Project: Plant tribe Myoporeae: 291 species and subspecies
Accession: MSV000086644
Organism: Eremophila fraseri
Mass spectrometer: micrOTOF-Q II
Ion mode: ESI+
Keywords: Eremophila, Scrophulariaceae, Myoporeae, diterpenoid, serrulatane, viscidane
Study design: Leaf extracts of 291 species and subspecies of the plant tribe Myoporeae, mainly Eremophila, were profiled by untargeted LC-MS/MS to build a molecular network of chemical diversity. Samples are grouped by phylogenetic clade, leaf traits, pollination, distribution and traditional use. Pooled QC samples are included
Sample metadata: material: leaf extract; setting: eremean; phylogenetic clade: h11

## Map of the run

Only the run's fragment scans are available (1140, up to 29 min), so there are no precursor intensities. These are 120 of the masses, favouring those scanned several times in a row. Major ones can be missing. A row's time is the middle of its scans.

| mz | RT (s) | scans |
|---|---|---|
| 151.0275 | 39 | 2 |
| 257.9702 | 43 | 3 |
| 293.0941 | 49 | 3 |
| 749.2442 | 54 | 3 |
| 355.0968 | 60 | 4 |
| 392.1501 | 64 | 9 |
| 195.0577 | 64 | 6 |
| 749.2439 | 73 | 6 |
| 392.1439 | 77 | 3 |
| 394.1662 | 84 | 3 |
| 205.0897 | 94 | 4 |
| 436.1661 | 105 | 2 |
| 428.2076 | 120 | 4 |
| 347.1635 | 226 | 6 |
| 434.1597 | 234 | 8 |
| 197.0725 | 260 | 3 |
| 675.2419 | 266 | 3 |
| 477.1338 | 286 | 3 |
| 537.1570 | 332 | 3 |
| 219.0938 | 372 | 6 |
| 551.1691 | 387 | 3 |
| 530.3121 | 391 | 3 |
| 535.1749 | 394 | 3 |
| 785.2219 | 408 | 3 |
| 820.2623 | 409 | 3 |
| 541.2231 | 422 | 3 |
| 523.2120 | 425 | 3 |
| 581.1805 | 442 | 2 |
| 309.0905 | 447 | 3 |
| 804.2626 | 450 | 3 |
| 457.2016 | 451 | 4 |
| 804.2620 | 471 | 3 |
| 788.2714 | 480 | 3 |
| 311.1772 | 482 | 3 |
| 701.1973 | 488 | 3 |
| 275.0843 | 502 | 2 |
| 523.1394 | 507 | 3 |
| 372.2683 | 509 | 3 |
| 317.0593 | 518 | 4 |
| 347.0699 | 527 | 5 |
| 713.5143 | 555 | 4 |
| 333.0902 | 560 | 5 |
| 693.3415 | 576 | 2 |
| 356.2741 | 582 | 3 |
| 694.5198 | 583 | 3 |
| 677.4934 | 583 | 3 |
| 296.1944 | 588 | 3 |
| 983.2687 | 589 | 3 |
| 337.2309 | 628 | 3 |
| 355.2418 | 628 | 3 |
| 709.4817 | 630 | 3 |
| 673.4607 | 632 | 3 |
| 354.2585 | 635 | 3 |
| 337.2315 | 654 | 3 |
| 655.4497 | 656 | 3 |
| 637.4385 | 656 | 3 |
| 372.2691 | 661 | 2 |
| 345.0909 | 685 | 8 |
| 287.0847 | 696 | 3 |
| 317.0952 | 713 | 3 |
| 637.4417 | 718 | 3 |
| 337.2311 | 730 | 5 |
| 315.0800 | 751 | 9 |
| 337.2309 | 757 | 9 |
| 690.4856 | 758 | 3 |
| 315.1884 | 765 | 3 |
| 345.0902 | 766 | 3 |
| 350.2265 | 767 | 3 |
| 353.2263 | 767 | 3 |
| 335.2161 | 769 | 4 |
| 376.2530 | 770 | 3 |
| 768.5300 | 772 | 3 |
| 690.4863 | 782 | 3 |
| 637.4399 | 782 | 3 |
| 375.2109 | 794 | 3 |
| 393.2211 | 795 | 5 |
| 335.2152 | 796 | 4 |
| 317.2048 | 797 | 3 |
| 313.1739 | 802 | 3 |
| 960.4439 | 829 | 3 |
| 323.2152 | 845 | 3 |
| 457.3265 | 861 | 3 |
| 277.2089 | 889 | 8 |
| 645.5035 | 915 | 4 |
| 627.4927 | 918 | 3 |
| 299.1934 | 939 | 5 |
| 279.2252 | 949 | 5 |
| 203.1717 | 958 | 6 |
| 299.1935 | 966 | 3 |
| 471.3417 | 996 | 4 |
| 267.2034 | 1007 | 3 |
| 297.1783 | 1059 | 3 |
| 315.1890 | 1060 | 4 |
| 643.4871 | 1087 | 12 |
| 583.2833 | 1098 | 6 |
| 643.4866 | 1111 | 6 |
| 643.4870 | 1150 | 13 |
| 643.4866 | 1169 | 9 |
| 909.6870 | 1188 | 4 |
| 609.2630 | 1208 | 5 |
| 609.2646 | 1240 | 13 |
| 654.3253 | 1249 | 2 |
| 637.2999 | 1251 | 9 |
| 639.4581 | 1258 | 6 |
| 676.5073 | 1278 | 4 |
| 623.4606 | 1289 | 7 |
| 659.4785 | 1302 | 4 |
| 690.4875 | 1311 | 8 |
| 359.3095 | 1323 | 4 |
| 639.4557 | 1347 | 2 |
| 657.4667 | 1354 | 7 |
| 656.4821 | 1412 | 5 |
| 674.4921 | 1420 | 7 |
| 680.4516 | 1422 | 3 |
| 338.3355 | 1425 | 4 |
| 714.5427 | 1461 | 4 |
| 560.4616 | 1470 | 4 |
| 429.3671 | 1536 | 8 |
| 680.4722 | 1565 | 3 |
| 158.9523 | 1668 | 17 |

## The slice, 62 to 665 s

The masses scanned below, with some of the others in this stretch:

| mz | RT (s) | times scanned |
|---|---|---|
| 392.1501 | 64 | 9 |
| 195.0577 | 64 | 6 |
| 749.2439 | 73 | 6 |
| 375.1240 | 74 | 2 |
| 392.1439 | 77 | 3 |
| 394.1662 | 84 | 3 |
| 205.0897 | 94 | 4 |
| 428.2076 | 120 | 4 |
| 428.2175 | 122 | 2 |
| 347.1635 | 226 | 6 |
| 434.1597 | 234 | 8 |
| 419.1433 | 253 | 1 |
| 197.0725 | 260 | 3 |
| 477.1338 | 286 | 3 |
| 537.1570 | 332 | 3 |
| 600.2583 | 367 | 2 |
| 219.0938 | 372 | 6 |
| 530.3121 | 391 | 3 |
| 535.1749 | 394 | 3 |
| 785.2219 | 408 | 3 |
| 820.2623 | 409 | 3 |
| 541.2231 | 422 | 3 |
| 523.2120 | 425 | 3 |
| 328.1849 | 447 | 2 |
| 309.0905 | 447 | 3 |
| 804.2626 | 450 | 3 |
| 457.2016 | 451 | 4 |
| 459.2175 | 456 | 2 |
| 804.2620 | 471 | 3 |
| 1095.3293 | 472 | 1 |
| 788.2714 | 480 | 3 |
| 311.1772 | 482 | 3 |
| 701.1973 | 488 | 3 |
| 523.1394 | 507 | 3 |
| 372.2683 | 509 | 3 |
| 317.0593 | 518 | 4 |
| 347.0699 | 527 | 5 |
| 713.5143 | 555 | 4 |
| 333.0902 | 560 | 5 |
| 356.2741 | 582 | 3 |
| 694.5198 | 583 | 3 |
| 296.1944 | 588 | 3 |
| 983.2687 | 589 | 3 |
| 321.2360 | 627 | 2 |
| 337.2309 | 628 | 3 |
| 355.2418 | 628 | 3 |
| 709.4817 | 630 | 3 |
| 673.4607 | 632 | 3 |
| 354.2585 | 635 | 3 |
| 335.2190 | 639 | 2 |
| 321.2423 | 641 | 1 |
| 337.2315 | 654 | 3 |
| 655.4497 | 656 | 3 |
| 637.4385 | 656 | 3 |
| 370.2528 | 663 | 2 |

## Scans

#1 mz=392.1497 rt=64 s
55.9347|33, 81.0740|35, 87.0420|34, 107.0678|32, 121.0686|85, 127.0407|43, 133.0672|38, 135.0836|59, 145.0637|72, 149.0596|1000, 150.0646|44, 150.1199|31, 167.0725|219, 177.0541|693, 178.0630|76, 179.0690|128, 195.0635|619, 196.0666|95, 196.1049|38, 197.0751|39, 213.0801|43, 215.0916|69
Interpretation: Composition C16H26NO10+; not identified further. Estimated probability 1.00. Class: Prenol lipids.
Annotated peaks:
  145.0637: C10H9O+
  149.0596: C9H9O2+
  177.0541: C10H9O3+
  179.0690: C10H11O3+
  195.0635: C10H11O4+ loss of C6H15NO6
  215.0916: C10H15O5+ loss of C6H11NO5

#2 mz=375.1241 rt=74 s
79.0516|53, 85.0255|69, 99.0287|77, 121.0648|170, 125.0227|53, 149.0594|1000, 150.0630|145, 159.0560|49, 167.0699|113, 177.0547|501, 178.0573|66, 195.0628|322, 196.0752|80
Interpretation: Tentative composition C16H23O10+. This ion alone may not settle the call. Estimated probability 0.68.
Annotated peaks:
  121.0648: C8H9O+
  125.0227: C6H5O3+
  149.0594: C9H9O2+
  167.0699: C9H11O3+
  177.0547: C10H9O3+ loss of C6H14O7
  195.0628: C10H11O4+ loss of C6H12O6

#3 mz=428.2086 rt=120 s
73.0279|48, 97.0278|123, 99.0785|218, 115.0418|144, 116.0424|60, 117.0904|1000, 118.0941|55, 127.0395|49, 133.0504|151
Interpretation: C17H34NO11+; most likely C17H30O11 as [M+NH4]+. No structure assigned. Estimated probability 0.98.
Annotated peaks:
  73.0279: C3H5O2+
  97.0278: C5H5O2+
  99.0785: C6H11O+
  117.0904: C6H13O2+
  127.0395: C6H7O3+
  133.0504: C5H9O4+

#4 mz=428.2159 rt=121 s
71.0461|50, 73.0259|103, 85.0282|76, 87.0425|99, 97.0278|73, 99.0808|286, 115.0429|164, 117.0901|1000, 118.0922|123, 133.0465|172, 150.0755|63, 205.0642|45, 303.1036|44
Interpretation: C17H34NO11+; most likely C17H30O11 as [M+NH4]+. No structure assigned. Estimated probability 0.98.
Annotated peaks:
  85.0282: C4H5O2+
  87.0425: C4H7O2+
  97.0278: C5H5O2+
  99.0808: C6H11O+
  117.0901: C6H13O2+
  150.0755: C5H12NO4+
  205.0642: C15H9O+

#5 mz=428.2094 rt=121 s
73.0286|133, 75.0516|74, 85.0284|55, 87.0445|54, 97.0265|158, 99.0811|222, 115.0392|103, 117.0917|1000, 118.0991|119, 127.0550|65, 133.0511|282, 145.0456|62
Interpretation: C17H34NO11+; most likely C17H30O11 as [M+NH4]+. No structure assigned. Estimated probability 0.98.
Annotated peaks:
  73.0286: C3H5O2+
  85.0284: C4H5O2+
  87.0445: C4H7O2+
  97.0265: C5H5O2+
  99.0811: C6H11O+
  115.0392: C5H7O3+
  117.0917: C6H13O2+
  127.0550: C10H7+
  133.0511: C5H9O4+

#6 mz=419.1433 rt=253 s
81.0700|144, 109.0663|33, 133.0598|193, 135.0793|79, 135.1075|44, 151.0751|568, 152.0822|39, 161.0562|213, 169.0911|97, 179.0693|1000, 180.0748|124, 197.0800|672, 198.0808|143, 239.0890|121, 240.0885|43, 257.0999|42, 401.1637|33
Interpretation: Tentative composition C23H24NaO6+. This ion alone may not settle the call. Estimated probability 0.55.
Annotated peaks:
  81.0700: C6H9+
  151.0751: C9H11O2+
  161.0562: C8H10NaO2+

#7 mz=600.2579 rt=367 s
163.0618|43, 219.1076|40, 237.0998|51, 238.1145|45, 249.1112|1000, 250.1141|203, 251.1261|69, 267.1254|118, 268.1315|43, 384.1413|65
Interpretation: [M+NH4]+ of C28H38O13; a weak lead is Lyoniresinol 9'-glucoside, COc1cc(C2c3c(cc(OC)c(O)c3OC)CC(CO)C2COC2OC(CO)C(O)C(O)C2O)cc(OC)c1O or something close to it. Estimated probability 0.56.
Annotated peaks:
  249.1112: C14H17O4+
  251.1261: C14H19O4+

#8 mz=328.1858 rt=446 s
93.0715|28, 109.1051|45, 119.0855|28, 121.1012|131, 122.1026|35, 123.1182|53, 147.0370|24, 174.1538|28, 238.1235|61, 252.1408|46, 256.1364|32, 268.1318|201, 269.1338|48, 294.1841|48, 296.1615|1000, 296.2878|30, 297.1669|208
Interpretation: Composition C20H26NO3+; not identified further. Estimated probability 0.95.
Annotated peaks:
  121.1012: C9H13+
  123.1182: C9H15+
  238.1235: C16H16NO+ loss of C4H10O2
  252.1408: C17H18NO+ loss of C3H8O2
  268.1318: C17H18NO2+ loss of C3H8O
  296.1615: C19H22NO2+ loss of CH4O

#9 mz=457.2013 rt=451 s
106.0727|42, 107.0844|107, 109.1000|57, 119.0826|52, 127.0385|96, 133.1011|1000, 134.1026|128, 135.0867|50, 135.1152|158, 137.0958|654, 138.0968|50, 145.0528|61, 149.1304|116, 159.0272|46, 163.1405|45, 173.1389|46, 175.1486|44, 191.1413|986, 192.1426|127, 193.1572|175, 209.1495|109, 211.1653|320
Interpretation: C22H33O10+; most likely C22H32O10 as [M+H]+. No structure assigned. Estimated probability 0.92.
Chance of each structure for C22H32O10 [M+H]+:
  CC1=CC(=O)CC(C)(C)C1C=CC(C)OC1OC(COC(=O)CC(=O)O)C(O)C(O)C1O (in silico): 19%
  other: 81%
Annotated peaks:
  107.0844: C8H11+
  109.1000: C8H13+
  127.0385: C6H7O3+
  133.1011: C10H13+
  135.1152: C10H15+
  137.0958: C9H13O+
  159.0272: C6H7O5+
  175.1486: C13H19+
  191.1413: C13H19O+
  193.1572: C13H21O+

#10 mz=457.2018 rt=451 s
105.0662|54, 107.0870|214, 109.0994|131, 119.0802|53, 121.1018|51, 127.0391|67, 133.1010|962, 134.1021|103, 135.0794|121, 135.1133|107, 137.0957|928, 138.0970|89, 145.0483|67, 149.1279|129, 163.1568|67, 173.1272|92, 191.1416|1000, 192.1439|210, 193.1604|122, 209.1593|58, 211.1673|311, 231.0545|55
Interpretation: C22H33O10+; most likely C22H32O10 as [M+H]+. No structure assigned. Estimated probability 0.91. Class: Fatty Acyls. A better scan would help confirm this.
Chance of each structure for C22H32O10 [M+H]+:
  CC1=CC(=O)CC(C)(C)C1C=CC(C)OC1OC(COC(=O)CC(=O)O)C(O)C(O)C1O (in silico): 17%
  other: 83%
Annotated peaks:
  107.0870: C8H11+
  109.0994: C8H13+
  121.1018: C9H13+
  127.0391: C6H7O3+
  133.1010: C10H13+
  135.0794: C9H11O+
  137.0957: C9H13O+
  145.0483: C6H9O4+
  191.1416: C13H19O+
  193.1604: C13H21O+
  211.1673: C13H23O2+

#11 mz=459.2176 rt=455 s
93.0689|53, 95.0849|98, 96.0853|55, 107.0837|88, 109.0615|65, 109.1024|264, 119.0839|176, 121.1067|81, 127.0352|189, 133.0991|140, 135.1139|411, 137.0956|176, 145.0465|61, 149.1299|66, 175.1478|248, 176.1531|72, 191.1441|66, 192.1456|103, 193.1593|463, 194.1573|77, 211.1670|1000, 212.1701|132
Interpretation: [M+H]+ of C22H34O10; a weak lead is CC1=CC(=O)CC(C)(C)C1CCC(C)OC1OC(COC(=O)CC(=O)O)C(O)C(O)C1O or something close to it. Estimated probability 0.66.
Annotated peaks:
  93.0689: C7H9+
  95.0849: C7H11+
  107.0837: C8H11+
  109.1024: C8H13+
  119.0839: C9H11+
  133.0991: C10H13+
  137.0956: C9H13O+
  175.1478: C13H19+
  191.1441: C13H19O+
  193.1593: C13H21O+
  211.1670: C13H23O2+

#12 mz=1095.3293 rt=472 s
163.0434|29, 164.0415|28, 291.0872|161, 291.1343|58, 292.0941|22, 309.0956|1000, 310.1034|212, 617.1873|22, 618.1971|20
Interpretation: Tentative composition C49H59O28+. Estimated probability 0.64.
Annotated peaks:
  291.0872: C15H15O6+
  291.1343: C20H19O2+
  309.0956: C15H17O7+

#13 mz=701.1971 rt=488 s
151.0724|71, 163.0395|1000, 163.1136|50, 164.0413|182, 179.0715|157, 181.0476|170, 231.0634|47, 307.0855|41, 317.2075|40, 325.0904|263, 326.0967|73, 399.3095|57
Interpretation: Tentative composition C34H35O16+. What was isolated is the M+2 isotope of that ion. Estimated probability 0.54.

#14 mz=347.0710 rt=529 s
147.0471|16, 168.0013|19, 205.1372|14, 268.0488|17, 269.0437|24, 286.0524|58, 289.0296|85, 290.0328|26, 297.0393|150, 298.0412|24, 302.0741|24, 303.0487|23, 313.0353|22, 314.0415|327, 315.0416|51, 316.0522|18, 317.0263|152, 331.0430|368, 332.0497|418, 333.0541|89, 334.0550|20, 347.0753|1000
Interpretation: Axillarin, COc1c(O)cc2oc(-c3ccc(O)c(O)c3)c(OC)c(=O)c2c1O or a close isomer (C17H14O8, [M+H]+). Estimated probability 0.99.
Chance of each structure for C17H14O8 [M+H]+:
  Axillarin, COc1c(O)cc2oc(-c3ccc(O)c(O)c3)c(OC)c(=O)c2c1O: 28%
  other: 72%
Annotated peaks:
  269.0437: C15H9O5+ loss of C2H6O3
  297.0393: C16H9O6+
  303.0487: C15H11O7+ loss of C2H4O
  313.0353: C16H9O7+
  317.0263: C15H9O8+ loss of C2H6
  331.0430: C16H11O8+ loss of CH4
  347.0753: precursor

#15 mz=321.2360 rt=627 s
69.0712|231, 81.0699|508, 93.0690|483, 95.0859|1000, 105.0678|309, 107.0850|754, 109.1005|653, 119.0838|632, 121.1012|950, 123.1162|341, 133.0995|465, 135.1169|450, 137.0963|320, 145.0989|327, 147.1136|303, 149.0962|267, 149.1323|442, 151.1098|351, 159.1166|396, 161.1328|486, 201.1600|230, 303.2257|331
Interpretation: Tentative composition C18H34NaO3+. This spectrum alone may not be enough to confirm it. Estimated probability 0.51.
Annotated peaks:
  69.0712: C5H9+
  81.0699: C6H9+
  95.0859: C7H11+
  107.0850: C8H11+
  121.1012: C9H13+
  135.1169: C10H15+
  137.0963: C9H13O+
  149.0962: C10H13O+
  149.1323: C11H17+
  159.1166: C12H15+
  161.1328: C12H17+
  303.2257: C18H32NaO2+ loss of H2O

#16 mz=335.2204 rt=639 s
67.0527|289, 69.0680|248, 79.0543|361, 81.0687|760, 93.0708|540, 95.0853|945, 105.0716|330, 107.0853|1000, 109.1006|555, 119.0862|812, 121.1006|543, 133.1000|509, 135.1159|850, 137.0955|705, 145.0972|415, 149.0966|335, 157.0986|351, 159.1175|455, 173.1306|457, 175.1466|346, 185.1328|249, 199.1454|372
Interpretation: C20H31O4+; most likely C20H30O4 as [M+H]+. No structure assigned. Estimated probability 0.93. Class: Prenol lipids.
Annotated peaks:
  67.0527: C5H7+
  69.0680: C5H9+
  79.0543: C6H7+
  81.0687: C6H9+
  93.0708: C7H9+
  95.0853: C7H11+
  105.0716: C8H9+
  107.0853: C8H11+
  109.1006: C8H13+
  119.0862: C9H11+
  121.1006: C9H13+
  133.1000: C10H13+
  135.1159: C10H15+
  137.0955: C9H13O+ loss of C11H18O3
  149.0966: C10H13O+ loss of C10H18O3
  159.1175: C12H15+ loss of C8H16O4
  173.1306: C13H17+ loss of C7H14O4
  175.1466: C13H19+ loss of C7H12O4
  185.1328: C14H17+ loss of C6H14O4

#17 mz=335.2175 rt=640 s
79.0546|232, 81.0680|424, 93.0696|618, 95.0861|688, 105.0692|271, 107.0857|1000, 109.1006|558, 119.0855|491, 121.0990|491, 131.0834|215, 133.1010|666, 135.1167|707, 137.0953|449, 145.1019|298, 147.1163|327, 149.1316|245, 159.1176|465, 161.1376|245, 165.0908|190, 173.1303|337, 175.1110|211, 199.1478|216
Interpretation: C20H31O4+; most likely C20H30O4 as [M+H]+. No structure assigned. A better scan would help confirm this. Estimated probability 0.90.
Annotated peaks:
  79.0546: C6H7+
  81.0680: C6H9+
  93.0696: C7H9+
  95.0861: C7H11+
  105.0692: C8H9+
  107.0857: C8H11+
  109.1006: C8H13+
  119.0855: C9H11+
  133.1010: C10H13+
  135.1167: C10H15+
  137.0953: C9H13O+ loss of C11H18O3
  145.1019: C11H13+ loss of C9H18O4
  147.1163: C11H15+ loss of C9H16O4
  149.1316: C11H17+ loss of C9H14O4
  159.1176: C12H15+ loss of C8H16O4
  165.0908: C10H13O2+ loss of C10H18O2
  173.1303: C13H17+ loss of C7H14O4
  175.1110: C12H15O+ loss of C8H16O3
  199.1478: C15H19+ loss of C5H12O4

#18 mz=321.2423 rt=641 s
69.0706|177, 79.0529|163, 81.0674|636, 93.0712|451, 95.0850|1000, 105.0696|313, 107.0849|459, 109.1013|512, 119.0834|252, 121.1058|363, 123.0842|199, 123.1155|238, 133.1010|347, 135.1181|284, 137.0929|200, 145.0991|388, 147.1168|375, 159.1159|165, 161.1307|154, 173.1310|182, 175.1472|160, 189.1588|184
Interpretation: Composition C20H33O3+; not identified further. Estimated probability 1.00.
Annotated peaks:
  69.0706: C5H9+
  79.0529: C6H7+
  93.0712: C7H9+
  95.0850: C7H11+
  105.0696: C8H9+
  107.0849: C8H11+
  109.1013: C8H13+
  123.1155: C9H15+ loss of C11H18O3
  133.1010: C10H13+ loss of C10H20O3
  135.1181: C10H15+ loss of C10H18O3
  147.1168: C11H15+ loss of C9H18O3
  159.1159: C12H15+ loss of C8H18O3
  161.1307: C12H17+ loss of C8H16O3
  173.1310: C13H17+ loss of C7H16O3
  175.1472: C13H19+ loss of C7H14O3

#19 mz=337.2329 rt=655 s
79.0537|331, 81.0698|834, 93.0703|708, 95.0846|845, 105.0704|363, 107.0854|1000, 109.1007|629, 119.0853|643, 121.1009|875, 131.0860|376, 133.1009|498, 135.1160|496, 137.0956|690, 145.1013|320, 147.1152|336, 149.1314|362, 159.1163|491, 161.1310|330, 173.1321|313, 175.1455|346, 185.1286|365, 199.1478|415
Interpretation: Composition C20H33O4+; not identified further. Estimated probability 1.00.
Annotated peaks:
  79.0537: C6H7+
  81.0698: C6H9+
  93.0703: C7H9+
  95.0846: C7H11+
  105.0704: C8H9+
  107.0854: C8H11+
  109.1007: C8H13+
  119.0853: C9H11+
  121.1009: C9H13+
  131.0860: C10H11+
  133.1009: C10H13+
  135.1160: C10H15+
  137.0956: C9H13O+
  145.1013: C11H13+ loss of C9H20O4
  147.1152: C11H15+ loss of C9H18O4
  149.1314: C11H17+ loss of C9H16O4
  159.1163: C12H15+ loss of C8H18O4
  161.1310: C12H17+ loss of C8H16O4
  173.1321: C13H17+ loss of C7H16O4

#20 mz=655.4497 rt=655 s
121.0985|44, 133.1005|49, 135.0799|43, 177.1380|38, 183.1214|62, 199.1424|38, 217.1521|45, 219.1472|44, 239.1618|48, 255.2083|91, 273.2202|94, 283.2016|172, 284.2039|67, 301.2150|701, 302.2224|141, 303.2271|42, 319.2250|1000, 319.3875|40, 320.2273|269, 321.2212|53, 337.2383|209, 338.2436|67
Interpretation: Tentative composition C40H63O7+. This ion alone may not settle the call. Estimated probability 0.54.
Annotated peaks:
  133.1005: C10H13+
  135.0799: C9H11O+
  239.1618: C14H23O3+
  255.2083: C19H27+
  273.2202: C19H29O+
  301.2150: C20H29O2+
  319.2250: C20H31O3+
  321.2212: C23H29O+
  337.2383: C20H33O4+

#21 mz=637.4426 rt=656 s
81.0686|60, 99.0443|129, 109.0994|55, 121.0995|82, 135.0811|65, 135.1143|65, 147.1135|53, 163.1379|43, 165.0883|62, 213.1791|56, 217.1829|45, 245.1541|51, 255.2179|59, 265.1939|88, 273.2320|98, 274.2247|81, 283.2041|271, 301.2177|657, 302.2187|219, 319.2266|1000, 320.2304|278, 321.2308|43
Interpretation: Tentative composition C40H61O6+. Estimated probability 0.87.
Annotated peaks:
  81.0686: C6H9+
  99.0443: C5H7O2+
  109.0994: C8H13+
  121.0995: C9H13+
  135.0811: C9H11O+
  245.1541: C16H21O2+
  265.1939: C20H25+
  283.2041: C20H27O+
  301.2177: C20H29O2+
  319.2266: C20H31O3+

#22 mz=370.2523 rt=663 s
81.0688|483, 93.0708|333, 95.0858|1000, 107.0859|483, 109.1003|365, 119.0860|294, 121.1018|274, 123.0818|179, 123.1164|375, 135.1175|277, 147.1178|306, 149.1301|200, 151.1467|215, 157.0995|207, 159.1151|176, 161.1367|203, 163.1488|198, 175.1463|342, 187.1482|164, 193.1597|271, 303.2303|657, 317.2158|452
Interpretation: Tentative composition C20H36NO5+. Estimated probability 0.54.
Annotated peaks:
  81.0688: C6H9+
  93.0708: C7H9+
  95.0858: C7H11+
  107.0859: C8H11+
  109.1003: C8H13+
  119.0860: C9H11+
  121.1018: C9H13+
  123.0818: C8H11O+
  123.1164: C9H15+
  135.1175: C10H15+
  147.1178: C11H15+
  151.1467: C11H19+
  157.0995: C12H13+
  159.1151: C12H15+
  163.1488: C12H19+
  175.1463: C13H19+ loss of C7H17NO5
  187.1482: C14H19+
  193.1597: C13H21O+ loss of C7H15NO4

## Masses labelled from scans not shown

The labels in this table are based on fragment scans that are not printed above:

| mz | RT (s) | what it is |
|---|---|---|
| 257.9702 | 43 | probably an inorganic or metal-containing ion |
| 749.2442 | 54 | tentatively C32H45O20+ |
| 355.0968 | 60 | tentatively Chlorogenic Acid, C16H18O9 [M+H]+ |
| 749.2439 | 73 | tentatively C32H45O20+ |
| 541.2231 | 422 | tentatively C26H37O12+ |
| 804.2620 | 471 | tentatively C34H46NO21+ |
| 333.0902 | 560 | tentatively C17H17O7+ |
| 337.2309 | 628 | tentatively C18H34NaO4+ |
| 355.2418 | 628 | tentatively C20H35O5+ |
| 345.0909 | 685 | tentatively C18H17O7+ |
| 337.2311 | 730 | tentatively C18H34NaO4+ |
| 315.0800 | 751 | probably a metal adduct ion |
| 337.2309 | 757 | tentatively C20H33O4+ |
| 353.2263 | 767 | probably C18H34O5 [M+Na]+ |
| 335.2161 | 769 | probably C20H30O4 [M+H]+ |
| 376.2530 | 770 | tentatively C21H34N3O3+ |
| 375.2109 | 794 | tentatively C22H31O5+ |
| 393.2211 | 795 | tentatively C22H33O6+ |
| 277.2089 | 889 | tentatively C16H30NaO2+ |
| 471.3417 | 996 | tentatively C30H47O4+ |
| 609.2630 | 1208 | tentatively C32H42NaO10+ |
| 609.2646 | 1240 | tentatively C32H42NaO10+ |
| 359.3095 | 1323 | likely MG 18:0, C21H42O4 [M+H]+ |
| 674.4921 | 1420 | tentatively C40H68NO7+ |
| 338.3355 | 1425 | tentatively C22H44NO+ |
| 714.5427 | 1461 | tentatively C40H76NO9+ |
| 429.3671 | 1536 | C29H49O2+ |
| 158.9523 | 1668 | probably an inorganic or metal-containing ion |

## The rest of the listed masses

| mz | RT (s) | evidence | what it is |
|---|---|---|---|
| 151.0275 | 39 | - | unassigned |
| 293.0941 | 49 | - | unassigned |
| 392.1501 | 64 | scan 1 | C16H26NO10+ |
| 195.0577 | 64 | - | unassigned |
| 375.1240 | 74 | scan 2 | tentatively C16H23O10+ |
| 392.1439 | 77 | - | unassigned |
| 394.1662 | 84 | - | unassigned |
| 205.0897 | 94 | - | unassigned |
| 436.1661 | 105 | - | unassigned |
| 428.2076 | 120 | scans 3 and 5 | probably C17H30O11 [M+NH4]+ |
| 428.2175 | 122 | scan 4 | probably C17H30O11 [M+NH4]+ |
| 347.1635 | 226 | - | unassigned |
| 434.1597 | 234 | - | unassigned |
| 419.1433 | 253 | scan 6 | tentatively C23H24NaO6+ |
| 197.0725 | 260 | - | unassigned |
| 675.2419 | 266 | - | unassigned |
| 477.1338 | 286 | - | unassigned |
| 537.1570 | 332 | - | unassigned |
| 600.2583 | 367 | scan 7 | tentatively Lyoniresinol 9'-glucoside or an isomer, C28H38O13 [M+NH4]+ |
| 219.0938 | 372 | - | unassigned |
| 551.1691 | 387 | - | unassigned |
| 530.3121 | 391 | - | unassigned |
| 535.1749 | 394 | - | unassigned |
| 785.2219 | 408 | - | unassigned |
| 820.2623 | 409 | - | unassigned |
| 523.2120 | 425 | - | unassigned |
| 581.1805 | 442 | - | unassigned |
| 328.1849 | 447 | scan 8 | C20H26NO3+ |
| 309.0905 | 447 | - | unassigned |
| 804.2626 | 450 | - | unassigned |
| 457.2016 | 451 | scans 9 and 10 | probably C22H32O10 [M+H]+ |
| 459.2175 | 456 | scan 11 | tentatively CC1=CC(=O)CC(C)(C)C1CCC(C)OC1OC(COC(=O)CC(=O)O)C(O)C(O)C1O or an isomer, C22H34O10 [M+H]+ |
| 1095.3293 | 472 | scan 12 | tentatively C49H59O28+ |
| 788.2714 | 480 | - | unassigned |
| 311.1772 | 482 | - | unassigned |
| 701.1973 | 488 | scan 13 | perhaps an isotope peak of C34H35O16+ |
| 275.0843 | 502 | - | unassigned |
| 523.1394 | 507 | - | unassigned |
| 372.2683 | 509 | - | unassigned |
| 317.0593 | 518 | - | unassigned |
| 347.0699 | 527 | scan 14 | Axillarin or an isomer, C17H14O8 [M+H]+ |
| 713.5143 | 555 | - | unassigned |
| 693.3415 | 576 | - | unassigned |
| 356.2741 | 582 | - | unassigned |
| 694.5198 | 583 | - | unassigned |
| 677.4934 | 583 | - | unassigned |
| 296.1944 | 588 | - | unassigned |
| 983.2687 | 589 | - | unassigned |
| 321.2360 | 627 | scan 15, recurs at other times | tentatively C18H34NaO3+ (perhaps background, or a peak's tail) |
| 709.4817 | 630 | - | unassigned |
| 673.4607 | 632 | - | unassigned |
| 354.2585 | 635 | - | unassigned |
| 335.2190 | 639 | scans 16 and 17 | probably C20H30O4 [M+H]+ |
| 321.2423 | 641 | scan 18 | C20H33O3+ |
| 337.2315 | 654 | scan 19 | C20H33O4+ |
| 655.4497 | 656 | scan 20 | tentatively C40H63O7+ |
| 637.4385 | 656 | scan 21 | tentatively C40H61O6+ |
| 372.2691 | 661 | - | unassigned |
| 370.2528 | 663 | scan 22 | tentatively C20H36NO5+ |
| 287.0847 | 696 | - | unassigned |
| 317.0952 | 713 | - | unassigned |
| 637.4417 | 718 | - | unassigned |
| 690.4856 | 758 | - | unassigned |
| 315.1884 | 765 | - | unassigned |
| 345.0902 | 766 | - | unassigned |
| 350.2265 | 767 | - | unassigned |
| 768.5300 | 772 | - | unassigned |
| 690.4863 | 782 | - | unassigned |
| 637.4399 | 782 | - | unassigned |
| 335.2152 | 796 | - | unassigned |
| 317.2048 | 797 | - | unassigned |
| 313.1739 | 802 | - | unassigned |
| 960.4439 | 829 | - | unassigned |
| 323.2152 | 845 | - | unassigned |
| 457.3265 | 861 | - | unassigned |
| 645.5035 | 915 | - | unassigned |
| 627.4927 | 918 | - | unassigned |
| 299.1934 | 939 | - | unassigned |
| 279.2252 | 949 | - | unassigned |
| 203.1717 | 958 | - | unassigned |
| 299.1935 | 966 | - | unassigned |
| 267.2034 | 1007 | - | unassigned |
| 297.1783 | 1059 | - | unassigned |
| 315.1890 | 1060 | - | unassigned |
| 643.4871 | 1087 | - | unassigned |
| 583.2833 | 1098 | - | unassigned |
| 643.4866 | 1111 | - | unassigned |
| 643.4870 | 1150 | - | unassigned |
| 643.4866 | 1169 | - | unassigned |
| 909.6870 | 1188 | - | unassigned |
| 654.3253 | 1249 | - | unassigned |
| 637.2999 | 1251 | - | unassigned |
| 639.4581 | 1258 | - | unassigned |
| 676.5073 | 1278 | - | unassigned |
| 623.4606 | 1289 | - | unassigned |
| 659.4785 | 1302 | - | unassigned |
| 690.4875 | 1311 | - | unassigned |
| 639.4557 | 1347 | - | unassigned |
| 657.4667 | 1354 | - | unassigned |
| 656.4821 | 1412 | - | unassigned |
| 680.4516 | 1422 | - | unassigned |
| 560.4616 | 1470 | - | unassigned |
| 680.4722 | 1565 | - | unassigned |